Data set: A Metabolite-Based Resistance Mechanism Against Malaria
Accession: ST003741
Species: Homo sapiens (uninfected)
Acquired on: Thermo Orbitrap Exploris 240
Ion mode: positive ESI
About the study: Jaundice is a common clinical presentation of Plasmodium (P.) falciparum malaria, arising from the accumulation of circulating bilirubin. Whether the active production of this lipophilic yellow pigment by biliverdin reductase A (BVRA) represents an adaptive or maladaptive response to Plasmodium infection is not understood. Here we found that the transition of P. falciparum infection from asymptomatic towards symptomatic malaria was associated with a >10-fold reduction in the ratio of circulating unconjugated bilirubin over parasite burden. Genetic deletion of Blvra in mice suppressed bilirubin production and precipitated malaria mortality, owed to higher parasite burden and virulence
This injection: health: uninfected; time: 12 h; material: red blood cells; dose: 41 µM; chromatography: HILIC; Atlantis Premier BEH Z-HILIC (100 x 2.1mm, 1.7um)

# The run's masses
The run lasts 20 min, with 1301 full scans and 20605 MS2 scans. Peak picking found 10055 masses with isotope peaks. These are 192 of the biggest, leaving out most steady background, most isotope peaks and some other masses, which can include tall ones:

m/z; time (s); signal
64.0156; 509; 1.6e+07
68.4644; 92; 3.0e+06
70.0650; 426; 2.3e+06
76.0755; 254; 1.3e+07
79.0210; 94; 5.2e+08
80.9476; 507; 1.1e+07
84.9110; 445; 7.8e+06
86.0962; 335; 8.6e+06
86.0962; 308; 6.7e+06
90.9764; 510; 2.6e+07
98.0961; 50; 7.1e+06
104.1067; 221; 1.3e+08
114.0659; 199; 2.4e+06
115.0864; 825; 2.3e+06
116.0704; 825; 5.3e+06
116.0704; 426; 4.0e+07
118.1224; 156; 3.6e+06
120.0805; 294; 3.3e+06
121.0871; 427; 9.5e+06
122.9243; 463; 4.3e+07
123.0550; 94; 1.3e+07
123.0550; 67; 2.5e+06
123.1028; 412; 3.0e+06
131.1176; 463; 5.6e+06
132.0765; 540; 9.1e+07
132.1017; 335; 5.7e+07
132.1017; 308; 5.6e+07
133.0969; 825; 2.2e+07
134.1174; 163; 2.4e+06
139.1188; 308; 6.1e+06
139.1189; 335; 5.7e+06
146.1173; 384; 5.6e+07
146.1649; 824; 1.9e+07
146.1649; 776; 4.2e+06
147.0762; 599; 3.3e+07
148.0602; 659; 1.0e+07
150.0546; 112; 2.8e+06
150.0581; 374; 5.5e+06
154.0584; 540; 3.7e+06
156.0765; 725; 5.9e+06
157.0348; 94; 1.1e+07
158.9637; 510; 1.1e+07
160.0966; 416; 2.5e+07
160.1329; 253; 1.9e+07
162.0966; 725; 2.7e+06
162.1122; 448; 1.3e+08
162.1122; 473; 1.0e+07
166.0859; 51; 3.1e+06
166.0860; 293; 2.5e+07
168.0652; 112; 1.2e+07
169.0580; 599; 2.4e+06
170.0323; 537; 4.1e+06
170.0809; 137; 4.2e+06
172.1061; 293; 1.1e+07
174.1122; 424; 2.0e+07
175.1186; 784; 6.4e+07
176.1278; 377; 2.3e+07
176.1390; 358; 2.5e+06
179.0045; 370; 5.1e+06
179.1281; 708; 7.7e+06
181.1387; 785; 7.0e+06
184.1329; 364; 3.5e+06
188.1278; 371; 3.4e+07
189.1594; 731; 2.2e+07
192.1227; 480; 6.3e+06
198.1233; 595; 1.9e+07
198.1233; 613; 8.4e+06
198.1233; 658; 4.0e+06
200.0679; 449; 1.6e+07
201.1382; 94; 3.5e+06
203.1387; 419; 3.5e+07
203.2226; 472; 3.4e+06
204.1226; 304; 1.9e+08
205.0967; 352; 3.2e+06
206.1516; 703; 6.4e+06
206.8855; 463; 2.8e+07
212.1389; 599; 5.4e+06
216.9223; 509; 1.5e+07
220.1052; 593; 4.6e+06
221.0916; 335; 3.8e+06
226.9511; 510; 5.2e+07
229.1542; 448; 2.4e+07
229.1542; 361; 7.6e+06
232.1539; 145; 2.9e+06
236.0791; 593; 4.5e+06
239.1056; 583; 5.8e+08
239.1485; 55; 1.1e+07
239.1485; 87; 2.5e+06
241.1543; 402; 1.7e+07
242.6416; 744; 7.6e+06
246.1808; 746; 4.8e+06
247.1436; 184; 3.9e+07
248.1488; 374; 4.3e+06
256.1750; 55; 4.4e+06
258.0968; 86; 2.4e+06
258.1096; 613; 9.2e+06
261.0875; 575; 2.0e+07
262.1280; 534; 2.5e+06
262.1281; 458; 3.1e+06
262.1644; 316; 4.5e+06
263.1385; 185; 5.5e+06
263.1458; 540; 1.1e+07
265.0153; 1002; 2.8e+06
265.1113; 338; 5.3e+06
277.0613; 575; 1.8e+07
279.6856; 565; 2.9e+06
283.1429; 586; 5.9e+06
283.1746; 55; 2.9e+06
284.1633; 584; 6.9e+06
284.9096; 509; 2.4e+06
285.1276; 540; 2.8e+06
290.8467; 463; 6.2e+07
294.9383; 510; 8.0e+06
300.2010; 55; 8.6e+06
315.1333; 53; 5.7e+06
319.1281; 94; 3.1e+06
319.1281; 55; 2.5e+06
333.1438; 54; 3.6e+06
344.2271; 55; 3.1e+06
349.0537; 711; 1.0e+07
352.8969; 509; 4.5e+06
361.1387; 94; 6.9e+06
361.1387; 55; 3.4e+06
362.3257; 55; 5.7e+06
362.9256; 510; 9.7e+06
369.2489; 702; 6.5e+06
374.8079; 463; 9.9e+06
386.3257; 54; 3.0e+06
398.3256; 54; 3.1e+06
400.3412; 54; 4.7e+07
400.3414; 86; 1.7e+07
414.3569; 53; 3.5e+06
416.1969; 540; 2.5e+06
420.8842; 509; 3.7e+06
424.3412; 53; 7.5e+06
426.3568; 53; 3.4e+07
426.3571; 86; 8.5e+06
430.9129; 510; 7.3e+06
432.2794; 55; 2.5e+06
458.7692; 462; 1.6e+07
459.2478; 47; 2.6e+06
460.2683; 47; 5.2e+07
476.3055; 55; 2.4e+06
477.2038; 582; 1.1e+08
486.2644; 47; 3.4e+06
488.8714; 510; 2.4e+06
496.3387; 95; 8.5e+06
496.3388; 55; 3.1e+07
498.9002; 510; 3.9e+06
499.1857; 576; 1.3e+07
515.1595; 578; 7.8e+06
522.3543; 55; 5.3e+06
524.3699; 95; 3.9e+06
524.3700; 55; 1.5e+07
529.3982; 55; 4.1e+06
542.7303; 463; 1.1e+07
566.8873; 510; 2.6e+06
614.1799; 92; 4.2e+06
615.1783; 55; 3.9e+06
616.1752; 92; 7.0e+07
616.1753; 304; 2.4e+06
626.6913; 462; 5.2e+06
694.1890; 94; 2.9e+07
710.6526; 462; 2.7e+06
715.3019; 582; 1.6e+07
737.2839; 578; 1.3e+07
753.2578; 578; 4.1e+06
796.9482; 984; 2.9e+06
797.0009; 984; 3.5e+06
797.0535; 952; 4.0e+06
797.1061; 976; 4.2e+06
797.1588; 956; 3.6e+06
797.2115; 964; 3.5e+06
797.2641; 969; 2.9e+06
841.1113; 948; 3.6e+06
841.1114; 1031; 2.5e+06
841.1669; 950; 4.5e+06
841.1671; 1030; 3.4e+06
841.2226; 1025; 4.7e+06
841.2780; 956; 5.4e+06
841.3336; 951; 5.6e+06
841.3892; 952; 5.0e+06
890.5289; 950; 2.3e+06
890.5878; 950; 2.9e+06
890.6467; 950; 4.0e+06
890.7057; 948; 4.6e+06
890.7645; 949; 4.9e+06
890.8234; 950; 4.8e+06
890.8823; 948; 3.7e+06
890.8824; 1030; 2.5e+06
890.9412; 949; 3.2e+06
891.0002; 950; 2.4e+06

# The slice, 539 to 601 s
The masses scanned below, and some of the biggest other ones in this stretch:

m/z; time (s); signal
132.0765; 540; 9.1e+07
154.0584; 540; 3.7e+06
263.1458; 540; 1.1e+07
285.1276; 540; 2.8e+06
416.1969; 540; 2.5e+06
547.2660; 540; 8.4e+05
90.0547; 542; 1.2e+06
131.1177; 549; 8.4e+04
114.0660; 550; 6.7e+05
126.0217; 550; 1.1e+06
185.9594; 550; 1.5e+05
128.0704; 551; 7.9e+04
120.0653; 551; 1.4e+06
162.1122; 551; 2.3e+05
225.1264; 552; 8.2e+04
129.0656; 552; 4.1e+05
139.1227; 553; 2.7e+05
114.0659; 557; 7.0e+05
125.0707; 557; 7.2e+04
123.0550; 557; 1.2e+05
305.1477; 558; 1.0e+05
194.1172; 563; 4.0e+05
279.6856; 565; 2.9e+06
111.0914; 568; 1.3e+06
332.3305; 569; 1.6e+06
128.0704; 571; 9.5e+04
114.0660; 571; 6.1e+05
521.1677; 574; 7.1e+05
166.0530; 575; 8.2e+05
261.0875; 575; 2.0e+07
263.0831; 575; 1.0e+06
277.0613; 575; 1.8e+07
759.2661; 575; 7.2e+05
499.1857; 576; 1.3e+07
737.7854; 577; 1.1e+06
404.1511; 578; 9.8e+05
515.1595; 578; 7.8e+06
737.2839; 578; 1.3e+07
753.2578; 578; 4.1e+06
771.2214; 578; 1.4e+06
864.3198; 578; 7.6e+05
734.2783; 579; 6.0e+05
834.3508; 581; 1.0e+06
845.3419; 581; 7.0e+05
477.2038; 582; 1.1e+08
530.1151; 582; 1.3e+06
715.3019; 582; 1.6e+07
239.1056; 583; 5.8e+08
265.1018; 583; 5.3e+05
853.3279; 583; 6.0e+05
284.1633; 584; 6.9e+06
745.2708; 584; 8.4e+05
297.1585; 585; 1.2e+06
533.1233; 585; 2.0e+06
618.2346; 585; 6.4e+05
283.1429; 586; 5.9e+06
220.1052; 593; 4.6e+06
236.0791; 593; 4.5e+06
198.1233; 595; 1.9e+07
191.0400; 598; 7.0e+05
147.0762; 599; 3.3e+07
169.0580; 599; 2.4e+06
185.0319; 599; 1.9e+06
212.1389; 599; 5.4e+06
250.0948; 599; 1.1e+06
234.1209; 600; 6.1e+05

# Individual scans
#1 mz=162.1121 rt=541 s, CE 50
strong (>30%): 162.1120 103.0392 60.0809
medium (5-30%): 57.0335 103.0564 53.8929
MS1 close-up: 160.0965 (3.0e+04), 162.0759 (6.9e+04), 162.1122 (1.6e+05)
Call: The ion is C7H16NO3+.
Assigned peaks: m/z 162.1120 precursor; m/z 103.0392 C4H7O3+ (loss of C3H9N); m/z 60.0809 C3H10N+; m/z 57.0335 C3H5O+

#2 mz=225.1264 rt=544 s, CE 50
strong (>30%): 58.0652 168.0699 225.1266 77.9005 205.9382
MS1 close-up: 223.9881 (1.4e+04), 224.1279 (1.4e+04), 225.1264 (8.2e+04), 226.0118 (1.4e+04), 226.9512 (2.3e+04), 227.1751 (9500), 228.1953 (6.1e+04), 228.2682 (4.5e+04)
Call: The ion is C8H21N2O3S+. A better scan would help confirm this.

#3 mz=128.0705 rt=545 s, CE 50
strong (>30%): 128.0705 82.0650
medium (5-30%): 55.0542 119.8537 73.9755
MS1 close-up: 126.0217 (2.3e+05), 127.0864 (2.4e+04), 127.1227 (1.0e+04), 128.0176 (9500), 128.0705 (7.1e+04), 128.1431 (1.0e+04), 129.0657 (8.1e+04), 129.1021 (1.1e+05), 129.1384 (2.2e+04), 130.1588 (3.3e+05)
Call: C6H10NO2+; most likely C6H9NO2 as [M+H]+. No structure assigned.
Candidates for C6H9NO2 [M+H]+, with the chance of each: 4-Methylene-proline, C=C1CNC(C(=O)O)C1 16%; 2,3,4,5-tetrahydropyridine-2-carboxylic acid, O=C(O)C1CCCC=N1 10%; [(2R)-4-methylidenepyrrolidin-2-yl] formate, C=C1CNC(OC=O)C1 5%; something else 69%
Assigned peaks: m/z 128.0705 precursor; m/z 82.0650 C5H8N+ (loss of CH2O2); m/z 55.0542 C4H7+ (loss of C2H3NO2)

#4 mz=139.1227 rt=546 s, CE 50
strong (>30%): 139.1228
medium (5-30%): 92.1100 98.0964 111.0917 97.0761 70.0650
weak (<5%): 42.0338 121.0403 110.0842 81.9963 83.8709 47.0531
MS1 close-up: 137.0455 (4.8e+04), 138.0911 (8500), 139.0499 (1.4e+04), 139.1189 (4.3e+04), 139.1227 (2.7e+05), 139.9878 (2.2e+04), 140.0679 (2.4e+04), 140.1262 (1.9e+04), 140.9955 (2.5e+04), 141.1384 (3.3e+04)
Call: The ion is C8H15N2+.
Assigned peaks: m/z 139.1228 precursor; m/z 111.0917 C6H11N2+ (loss of C2H4); m/z 98.0964 C6H12N+ (loss of C2H3N); m/z 97.0761 C5H9N2+ (loss of C3H6); m/z 70.0650 C4H8N+ (loss of C4H7N); m/z 42.0338 C2H4N+ (loss of C6H11N)

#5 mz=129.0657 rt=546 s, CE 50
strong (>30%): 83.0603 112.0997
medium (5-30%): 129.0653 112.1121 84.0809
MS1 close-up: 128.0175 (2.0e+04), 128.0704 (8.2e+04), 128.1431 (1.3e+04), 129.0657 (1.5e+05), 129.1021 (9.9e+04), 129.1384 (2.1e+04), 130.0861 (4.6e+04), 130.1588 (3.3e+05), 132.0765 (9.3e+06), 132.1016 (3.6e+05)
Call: C5H9N2O2+; most likely C5H8N2O2 as [M+H]+. No structure assigned. Likely class: Carboxylic acids and derivatives.
Assigned peaks: m/z 129.0653 precursor; m/z 83.0603 C4H7N2+ (loss of CH2O2)

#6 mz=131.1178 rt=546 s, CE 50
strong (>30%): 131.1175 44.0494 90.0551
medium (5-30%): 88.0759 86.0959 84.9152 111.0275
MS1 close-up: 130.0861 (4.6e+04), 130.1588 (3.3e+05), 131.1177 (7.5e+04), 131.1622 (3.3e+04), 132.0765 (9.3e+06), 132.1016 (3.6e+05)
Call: C6H15N2O+; most likely C6H14N2O as [M+H]+. No structure assigned.
Assigned peaks: m/z 131.1175 precursor; m/z 88.0759 C4H10NO+ (loss of C2H5N); m/z 86.0959 C5H12N+ (loss of CH3NO); m/z 44.0494 C2H6N+ (loss of C4H9NO)

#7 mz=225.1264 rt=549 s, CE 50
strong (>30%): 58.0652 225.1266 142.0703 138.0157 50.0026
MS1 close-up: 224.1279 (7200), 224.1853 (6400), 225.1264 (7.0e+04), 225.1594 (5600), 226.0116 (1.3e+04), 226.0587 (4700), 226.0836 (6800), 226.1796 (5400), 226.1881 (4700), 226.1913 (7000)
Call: The ion is C8H21N2O3S+. A better scan would help confirm this.
Assigned peaks: m/z 225.1266 precursor; m/z 58.0652 C3H8N+; m/z 50.0026 C3N+

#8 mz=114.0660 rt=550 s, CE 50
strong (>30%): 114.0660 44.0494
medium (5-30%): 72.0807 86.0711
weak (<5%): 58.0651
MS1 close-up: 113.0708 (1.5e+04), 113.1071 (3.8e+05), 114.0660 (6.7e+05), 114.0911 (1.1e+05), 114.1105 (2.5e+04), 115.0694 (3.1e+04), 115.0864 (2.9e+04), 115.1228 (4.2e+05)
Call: Likely Creatinine, CN1CC(=O)NC1=N (C4H7N3O, [M+H]+). Likely class: Carboxylic acids and derivatives.
Candidates for C4H7N3O [M+H]+, with the chance of each: Creatinine, CN1CC(=O)NC1=N 87%; something else 13%
Assigned peaks: m/z 114.0660 precursor; m/z 86.0711 C3H8N3+ (loss of CO); m/z 58.0651 C3H8N+ (loss of CN2O); m/z 44.0494 C2H6N+ (loss of C2H2N2O)

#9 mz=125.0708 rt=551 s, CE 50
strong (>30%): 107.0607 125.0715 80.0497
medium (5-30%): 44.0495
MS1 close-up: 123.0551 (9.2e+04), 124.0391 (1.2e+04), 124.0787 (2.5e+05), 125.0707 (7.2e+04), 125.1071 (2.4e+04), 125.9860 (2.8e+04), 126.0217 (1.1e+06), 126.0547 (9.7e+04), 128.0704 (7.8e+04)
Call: C6H9N2O+; most likely C6H8N2O as [M+H]+. No structure assigned.
Candidates for C6H8N2O [M+H]+, with the chance of each: 4-aminopyridine-3-methanol, Nc1ccncc1CO 27%; something else 73%
Assigned peaks: m/z 125.0715 precursor; m/z 107.0607 C6H7N2+ (loss of H2O); m/z 80.0497 C5H6N+ (loss of CH3NO); m/z 44.0495 C2H6N+ (loss of C4H3NO)

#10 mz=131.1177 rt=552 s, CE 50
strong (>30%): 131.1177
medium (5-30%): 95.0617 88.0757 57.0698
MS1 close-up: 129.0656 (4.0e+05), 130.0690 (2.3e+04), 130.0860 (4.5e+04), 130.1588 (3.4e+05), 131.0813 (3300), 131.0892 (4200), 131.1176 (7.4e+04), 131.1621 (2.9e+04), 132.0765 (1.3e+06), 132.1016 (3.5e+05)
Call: C6H15N2O+; most likely C6H14N2O as [M+H]+. No structure assigned.
Assigned peaks: m/z 131.1177 precursor; m/z 88.0757 C4H10NO+ (loss of C2H5N); m/z 57.0698 C4H9+ (loss of C2H6N2O)

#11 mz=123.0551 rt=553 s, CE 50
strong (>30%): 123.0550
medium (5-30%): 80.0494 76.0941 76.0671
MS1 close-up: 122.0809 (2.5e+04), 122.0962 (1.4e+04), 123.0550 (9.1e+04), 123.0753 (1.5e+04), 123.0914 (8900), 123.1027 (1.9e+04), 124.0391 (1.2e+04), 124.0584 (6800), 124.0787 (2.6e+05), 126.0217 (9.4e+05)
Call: C6H7N2O+; most likely C6H6N2O as [M+H]+. No structure assigned.

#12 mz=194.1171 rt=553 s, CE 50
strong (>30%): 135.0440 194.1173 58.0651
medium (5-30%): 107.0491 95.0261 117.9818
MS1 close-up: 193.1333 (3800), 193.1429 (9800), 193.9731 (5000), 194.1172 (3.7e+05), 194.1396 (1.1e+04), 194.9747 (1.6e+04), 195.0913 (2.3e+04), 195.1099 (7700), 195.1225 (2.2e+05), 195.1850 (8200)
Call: Losses from the precursor: C3H9N to 135.0440. Small ions: 107.0491 C7H7O+, 58.0651 C3H8N+. Formula: undetermined. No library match.

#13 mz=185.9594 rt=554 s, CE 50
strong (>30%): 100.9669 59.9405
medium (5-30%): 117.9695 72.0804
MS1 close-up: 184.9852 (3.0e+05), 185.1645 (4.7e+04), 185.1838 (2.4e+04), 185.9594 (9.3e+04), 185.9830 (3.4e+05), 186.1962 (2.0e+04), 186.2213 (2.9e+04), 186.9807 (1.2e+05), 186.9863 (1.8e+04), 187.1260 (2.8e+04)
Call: Likely inorganic or metal-containing ion. The spectrum may be mixed.

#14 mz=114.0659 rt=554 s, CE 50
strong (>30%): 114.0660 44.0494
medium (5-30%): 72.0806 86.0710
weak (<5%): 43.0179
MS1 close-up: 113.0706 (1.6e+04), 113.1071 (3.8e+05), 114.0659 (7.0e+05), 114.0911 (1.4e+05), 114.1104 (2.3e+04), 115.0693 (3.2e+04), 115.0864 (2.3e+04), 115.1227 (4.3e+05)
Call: Likely Creatinine, CN1CC(=O)NC1=N (C4H7N3O, [M+H]+).
Candidates for C4H7N3O [M+H]+, with the chance of each: Creatinine, CN1CC(=O)NC1=N 87%; something else 13%
Assigned peaks: m/z 114.0660 precursor; m/z 86.0710 C3H8N3+ (loss of CO); m/z 44.0494 C2H6N+ (loss of C2H2N2O); m/z 43.0179 C2H3O+ (loss of C2H5N3)

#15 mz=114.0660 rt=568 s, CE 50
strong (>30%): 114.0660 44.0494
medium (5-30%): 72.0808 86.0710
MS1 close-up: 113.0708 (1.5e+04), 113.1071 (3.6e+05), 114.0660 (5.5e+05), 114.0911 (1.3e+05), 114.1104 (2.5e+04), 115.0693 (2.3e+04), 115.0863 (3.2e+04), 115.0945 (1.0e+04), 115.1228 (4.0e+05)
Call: Likely Creatinine, CN1CC(=O)NC1=N (C4H7N3O, [M+H]+).
Candidates for C4H7N3O [M+H]+, with the chance of each: Creatinine, CN1CC(=O)NC1=N 87%; something else 13%
Assigned peaks: m/z 114.0660 precursor; m/z 86.0710 C3H8N3+ (loss of CO); m/z 44.0494 C2H6N+ (loss of C2H2N2O)

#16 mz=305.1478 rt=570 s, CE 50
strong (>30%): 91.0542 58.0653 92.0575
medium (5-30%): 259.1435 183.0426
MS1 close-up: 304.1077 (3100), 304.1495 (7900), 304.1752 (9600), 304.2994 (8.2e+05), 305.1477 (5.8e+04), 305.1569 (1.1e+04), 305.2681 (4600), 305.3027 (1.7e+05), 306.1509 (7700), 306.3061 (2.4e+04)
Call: Small ions: 91.0542 C7H7+, 58.0653 C3H8N+. Formula: undetermined. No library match. The spectrum may be mixed.

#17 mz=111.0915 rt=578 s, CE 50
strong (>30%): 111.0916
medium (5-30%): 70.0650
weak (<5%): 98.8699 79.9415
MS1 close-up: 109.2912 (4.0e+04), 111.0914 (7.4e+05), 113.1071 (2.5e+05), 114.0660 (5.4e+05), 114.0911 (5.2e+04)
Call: The ion is C6H11N2+.
Assigned peaks: m/z 111.0916 precursor; m/z 70.0650 C4H8N+ (loss of C2H3N)

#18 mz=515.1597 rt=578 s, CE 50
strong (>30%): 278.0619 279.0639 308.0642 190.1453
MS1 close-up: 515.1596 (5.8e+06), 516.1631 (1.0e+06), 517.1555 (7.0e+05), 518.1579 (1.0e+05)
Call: The ion is C16H36KN4O8S2+. Another ion of the same compound would help confirm this.
Assigned peaks: m/z 190.1453 C12H18N2+•

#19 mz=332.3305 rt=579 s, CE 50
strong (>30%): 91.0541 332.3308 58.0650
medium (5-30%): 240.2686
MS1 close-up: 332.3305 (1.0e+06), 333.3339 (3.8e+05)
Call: Benzyl-dimethyl-tetradecylammonium, CCCCCCCCCCCCCC[N+](C)(C)Cc1ccccc1 or a close isomer (C23H42N, [M]+). Likely class: Benzene and substituted derivatives.
Assigned peaks: m/z 332.3308 precursor; m/z 240.2686 C16H34N+ (loss of C7H8); m/z 91.0541 C7H7+; m/z 58.0650 C3H8N+

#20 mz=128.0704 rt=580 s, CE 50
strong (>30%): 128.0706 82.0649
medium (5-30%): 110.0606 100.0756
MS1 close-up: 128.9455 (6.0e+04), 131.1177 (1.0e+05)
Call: The ion is C6H10NO2+.
Assigned peaks: m/z 128.0706 precursor; m/z 110.0606 C6H8NO+ (loss of H2O); m/z 100.0756 C5H10NO+ (loss of CO); m/z 82.0649 C5H8N+ (loss of CH2O2)

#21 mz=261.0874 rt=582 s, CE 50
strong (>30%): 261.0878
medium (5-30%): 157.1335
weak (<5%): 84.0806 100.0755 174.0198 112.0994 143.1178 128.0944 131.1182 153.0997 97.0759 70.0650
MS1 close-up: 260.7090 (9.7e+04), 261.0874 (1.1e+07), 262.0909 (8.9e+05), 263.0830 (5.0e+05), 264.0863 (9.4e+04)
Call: [M+Na]+ of C8H18N2O4S: 4-(2-Hydroxyethyl)-1-piperazineethanesulfonic acid, O=S(=O)(O)CCN1CCN(CCO)CC1.
Candidates for C8H18N2O4S [M+Na]+, with the chance of each: 4-(2-Hydroxyethyl)-1-piperazineethanesulfonic acid, O=S(=O)(O)CCN1CCN(CCO)CC1 98%; something else 2%
Assigned peaks: m/z 261.0878 precursor; m/z 174.0198 C4H9NNaO3S+ (loss of C4H9NO); m/z 157.1335 C8H17N2O+; m/z 153.0997 C6H14N2NaO+; m/z 143.1178 C7H15N2O+; m/z 131.1182 C6H15N2O+; m/z 100.0755 C5H10NO+; m/z 97.0759 C5H9N2+; m/z 84.0806 C5H10N+; m/z 70.0650 C4H8N+

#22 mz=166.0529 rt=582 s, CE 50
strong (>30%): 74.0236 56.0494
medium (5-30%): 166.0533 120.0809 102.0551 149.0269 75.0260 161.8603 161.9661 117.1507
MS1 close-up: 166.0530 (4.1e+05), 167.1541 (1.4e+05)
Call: C5H11NO3S, seen as [M+H]+. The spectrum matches Methionine sulfoxide, CS(=O)CCC(N)C(=O)O (MSI level 2).
Assigned peaks: m/z 166.0533 precursor; m/z 149.0269 C5H9O3S+ (loss of NH3); m/z 102.0551 C4H8NO2+ (loss of CH4OS); m/z 74.0236 C2H4NO2+ (loss of C3H8OS); m/z 56.0494 C3H6N+

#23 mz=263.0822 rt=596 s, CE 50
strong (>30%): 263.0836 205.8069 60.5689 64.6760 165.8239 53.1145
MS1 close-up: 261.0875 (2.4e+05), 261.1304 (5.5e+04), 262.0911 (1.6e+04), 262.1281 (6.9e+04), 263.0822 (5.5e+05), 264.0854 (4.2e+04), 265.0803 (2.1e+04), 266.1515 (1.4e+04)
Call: Best ion formula, uncertain: C8H20KN2O3S+. Another ion of the same compound would help confirm this. Some main peaks are unassigned, so the spectrum may be mixed.

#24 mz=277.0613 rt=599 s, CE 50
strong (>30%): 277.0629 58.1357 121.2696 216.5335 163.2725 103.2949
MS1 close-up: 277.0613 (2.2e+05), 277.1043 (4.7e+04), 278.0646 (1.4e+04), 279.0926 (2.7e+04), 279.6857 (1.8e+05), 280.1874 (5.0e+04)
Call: This mass peaks at the same time as that of scan 21, and together they fit one molecule, C8H18N2O4S, as [M+Na]+ there and [M+K]+ here. The ion is then C8H18KN2O4S+.

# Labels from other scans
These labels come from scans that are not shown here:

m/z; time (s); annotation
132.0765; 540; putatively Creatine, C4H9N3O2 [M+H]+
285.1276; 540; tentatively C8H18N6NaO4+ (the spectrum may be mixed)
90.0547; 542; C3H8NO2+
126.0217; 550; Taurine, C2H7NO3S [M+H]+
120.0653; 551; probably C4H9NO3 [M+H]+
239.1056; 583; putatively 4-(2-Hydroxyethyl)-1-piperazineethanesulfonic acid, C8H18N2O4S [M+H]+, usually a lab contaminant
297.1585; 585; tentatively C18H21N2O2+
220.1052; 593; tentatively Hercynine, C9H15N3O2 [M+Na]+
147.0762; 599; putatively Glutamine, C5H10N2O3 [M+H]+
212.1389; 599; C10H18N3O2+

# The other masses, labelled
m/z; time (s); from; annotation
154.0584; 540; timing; probably [M+Na]+ of the molecule that gives 132.0765 (putatively Creatine)
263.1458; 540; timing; probably [2M+H]+ of the molecule that gives 132.0765 (putatively Creatine)
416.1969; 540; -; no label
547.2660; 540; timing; probably [2M+Na]+ of the molecule that gives 285.1276 (tentatively C8H18N6O4)
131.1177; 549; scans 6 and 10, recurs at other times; probably C6H14N2O [M+H]+ (perhaps background, or a peak's tail)
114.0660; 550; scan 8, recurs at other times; likely Creatinine, C4H7N3O [M+H]+ (perhaps background, or a peak's tail)
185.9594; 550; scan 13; probably an inorganic or metal-containing ion
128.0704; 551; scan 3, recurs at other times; probably C6H9NO2 [M+H]+ (perhaps background, or a peak's tail)
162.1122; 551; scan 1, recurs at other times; C7H16NO3+ (perhaps background, or a peak's tail)
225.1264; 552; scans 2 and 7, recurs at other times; probably C8H21N2O3S+ (perhaps background, or a peak's tail)
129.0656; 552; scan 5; probably C5H8N2O2 [M+H]+
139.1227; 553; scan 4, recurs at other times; C8H15N2+ (perhaps background, or a peak's tail)
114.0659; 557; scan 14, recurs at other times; likely Creatinine, C4H7N3O [M+H]+ (perhaps background, or a peak's tail)
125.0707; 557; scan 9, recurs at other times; probably C6H8N2O [M+H]+ (perhaps background, or a peak's tail)
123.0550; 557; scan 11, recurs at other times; probably C6H6N2O [M+H]+ (perhaps background, or a peak's tail)
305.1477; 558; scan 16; no label
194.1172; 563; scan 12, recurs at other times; no label (perhaps background, or a peak's tail)
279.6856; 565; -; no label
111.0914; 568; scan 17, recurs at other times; C6H11N2+ (perhaps background, or a peak's tail)
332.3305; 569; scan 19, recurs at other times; Benzyl-dimethyl-tetradecylammonium or an isomer, C23H42N [M]+, usually a lab contaminant (perhaps background, or a peak's tail)
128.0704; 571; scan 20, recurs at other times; C6H10NO2+ (perhaps background, or a peak's tail)
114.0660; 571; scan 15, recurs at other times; likely Creatinine, C4H7N3O [M+H]+ (perhaps background, or a peak's tail)
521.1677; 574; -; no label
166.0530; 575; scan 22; putatively Methionine sulfoxide, C5H11NO3S [M+H]+
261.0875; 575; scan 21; 4-(2-Hydroxyethyl)-1-piperazineethanesulfonic acid, C8H18N2O4S [M+Na]+, usually a lab contaminant
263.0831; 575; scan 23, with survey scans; probably an isotope peak of 261.0875, and not the ion that its scan alone suggests
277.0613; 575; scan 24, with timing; probably [M+K]+ of the molecule that gives 261.0875 (C8H18N2O4S), usually a lab contaminant
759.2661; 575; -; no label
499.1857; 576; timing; probably [2M+Na]+ of the molecule that gives 261.0875 (C8H18N2O4S), usually a lab contaminant
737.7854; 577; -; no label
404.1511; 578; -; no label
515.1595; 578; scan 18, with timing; probably [2M+K]+ of the molecule that gives 261.0875 (C8H18N2O4S), usually a lab contaminant
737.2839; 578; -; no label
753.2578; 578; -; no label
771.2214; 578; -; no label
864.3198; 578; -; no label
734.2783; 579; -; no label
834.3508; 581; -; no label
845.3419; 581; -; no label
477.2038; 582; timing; probably [2M+H]+ of the molecule that gives 239.1056 (C8H18N2O4S), usually a lab contaminant
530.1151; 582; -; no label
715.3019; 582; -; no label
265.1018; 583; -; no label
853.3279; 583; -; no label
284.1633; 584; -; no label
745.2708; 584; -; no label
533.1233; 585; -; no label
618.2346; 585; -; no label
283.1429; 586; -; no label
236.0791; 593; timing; probably [M+K]+ of the molecule that gives 220.1052 (tentatively Hercynine)
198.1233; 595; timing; probably [M+H]+ of the molecule that gives 220.1052 (tentatively Hercynine)
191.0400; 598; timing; probably [M+2Na-H]+ of the molecule that gives 147.0762 (putatively Glutamine)
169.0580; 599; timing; probably [M+Na]+ of the molecule that gives 147.0762 (putatively Glutamine)
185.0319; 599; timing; probably [M+K]+ of the molecule that gives 147.0762 (putatively Glutamine)
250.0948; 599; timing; probably [M+K]+ of the molecule that gives 212.1389 (C10H17N3O2)
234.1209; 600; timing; probably [M+Na]+ of the molecule that gives 212.1389 (C10H17N3O2)

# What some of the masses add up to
- At 540 s, 3 masses probably come from one molecule, putatively Creatine (C4H9N3O2): 132.0765 [M+H]+, 154.0584 [M+Na]+ and 263.1458 [2M+H]+.
- At 540 s, 2 masses probably come from one molecule, C8H18N6O4: 285.1276 [M+Na]+ and 547.2660 [2M+Na]+.
- At 575 s, 4 masses probably come from one molecule, 4-(2-Hydroxyethyl)-1-piperazineethanesulfonic acid (C8H18N2O4S), usually a lab contaminant: 261.0875 [M+Na]+, 277.0613 [M+K]+, 499.1857 [2M+Na]+ and 515.1595 [2M+K]+.
- At 583 s, 2 masses probably come from one molecule, putatively 4-(2-Hydroxyethyl)-1-piperazineethanesulfonic acid (C8H18N2O4S), usually a lab contaminant: 239.1056 [M+H]+ and 477.2038 [2M+H]+.
- At 593 s, 3 masses probably come from one molecule, tentatively Hercynine (C9H15N3O2): 220.1052 [M+Na]+, 198.1233 [M+H]+ and 236.0791 [M+K]+.
- At 599 s, 4 masses probably come from one molecule, putatively Glutamine (C5H10N2O3): 147.0762 [M+H]+, 169.0580 [M+Na]+, 185.0319 [M+K]+ and 191.0400 [M+2Na-H]+.
- At 599 s, 3 masses probably come from one molecule, C10H17N3O2: 212.1389 [M+H]+, 234.1209 [M+Na]+ and 250.0948 [M+K]+.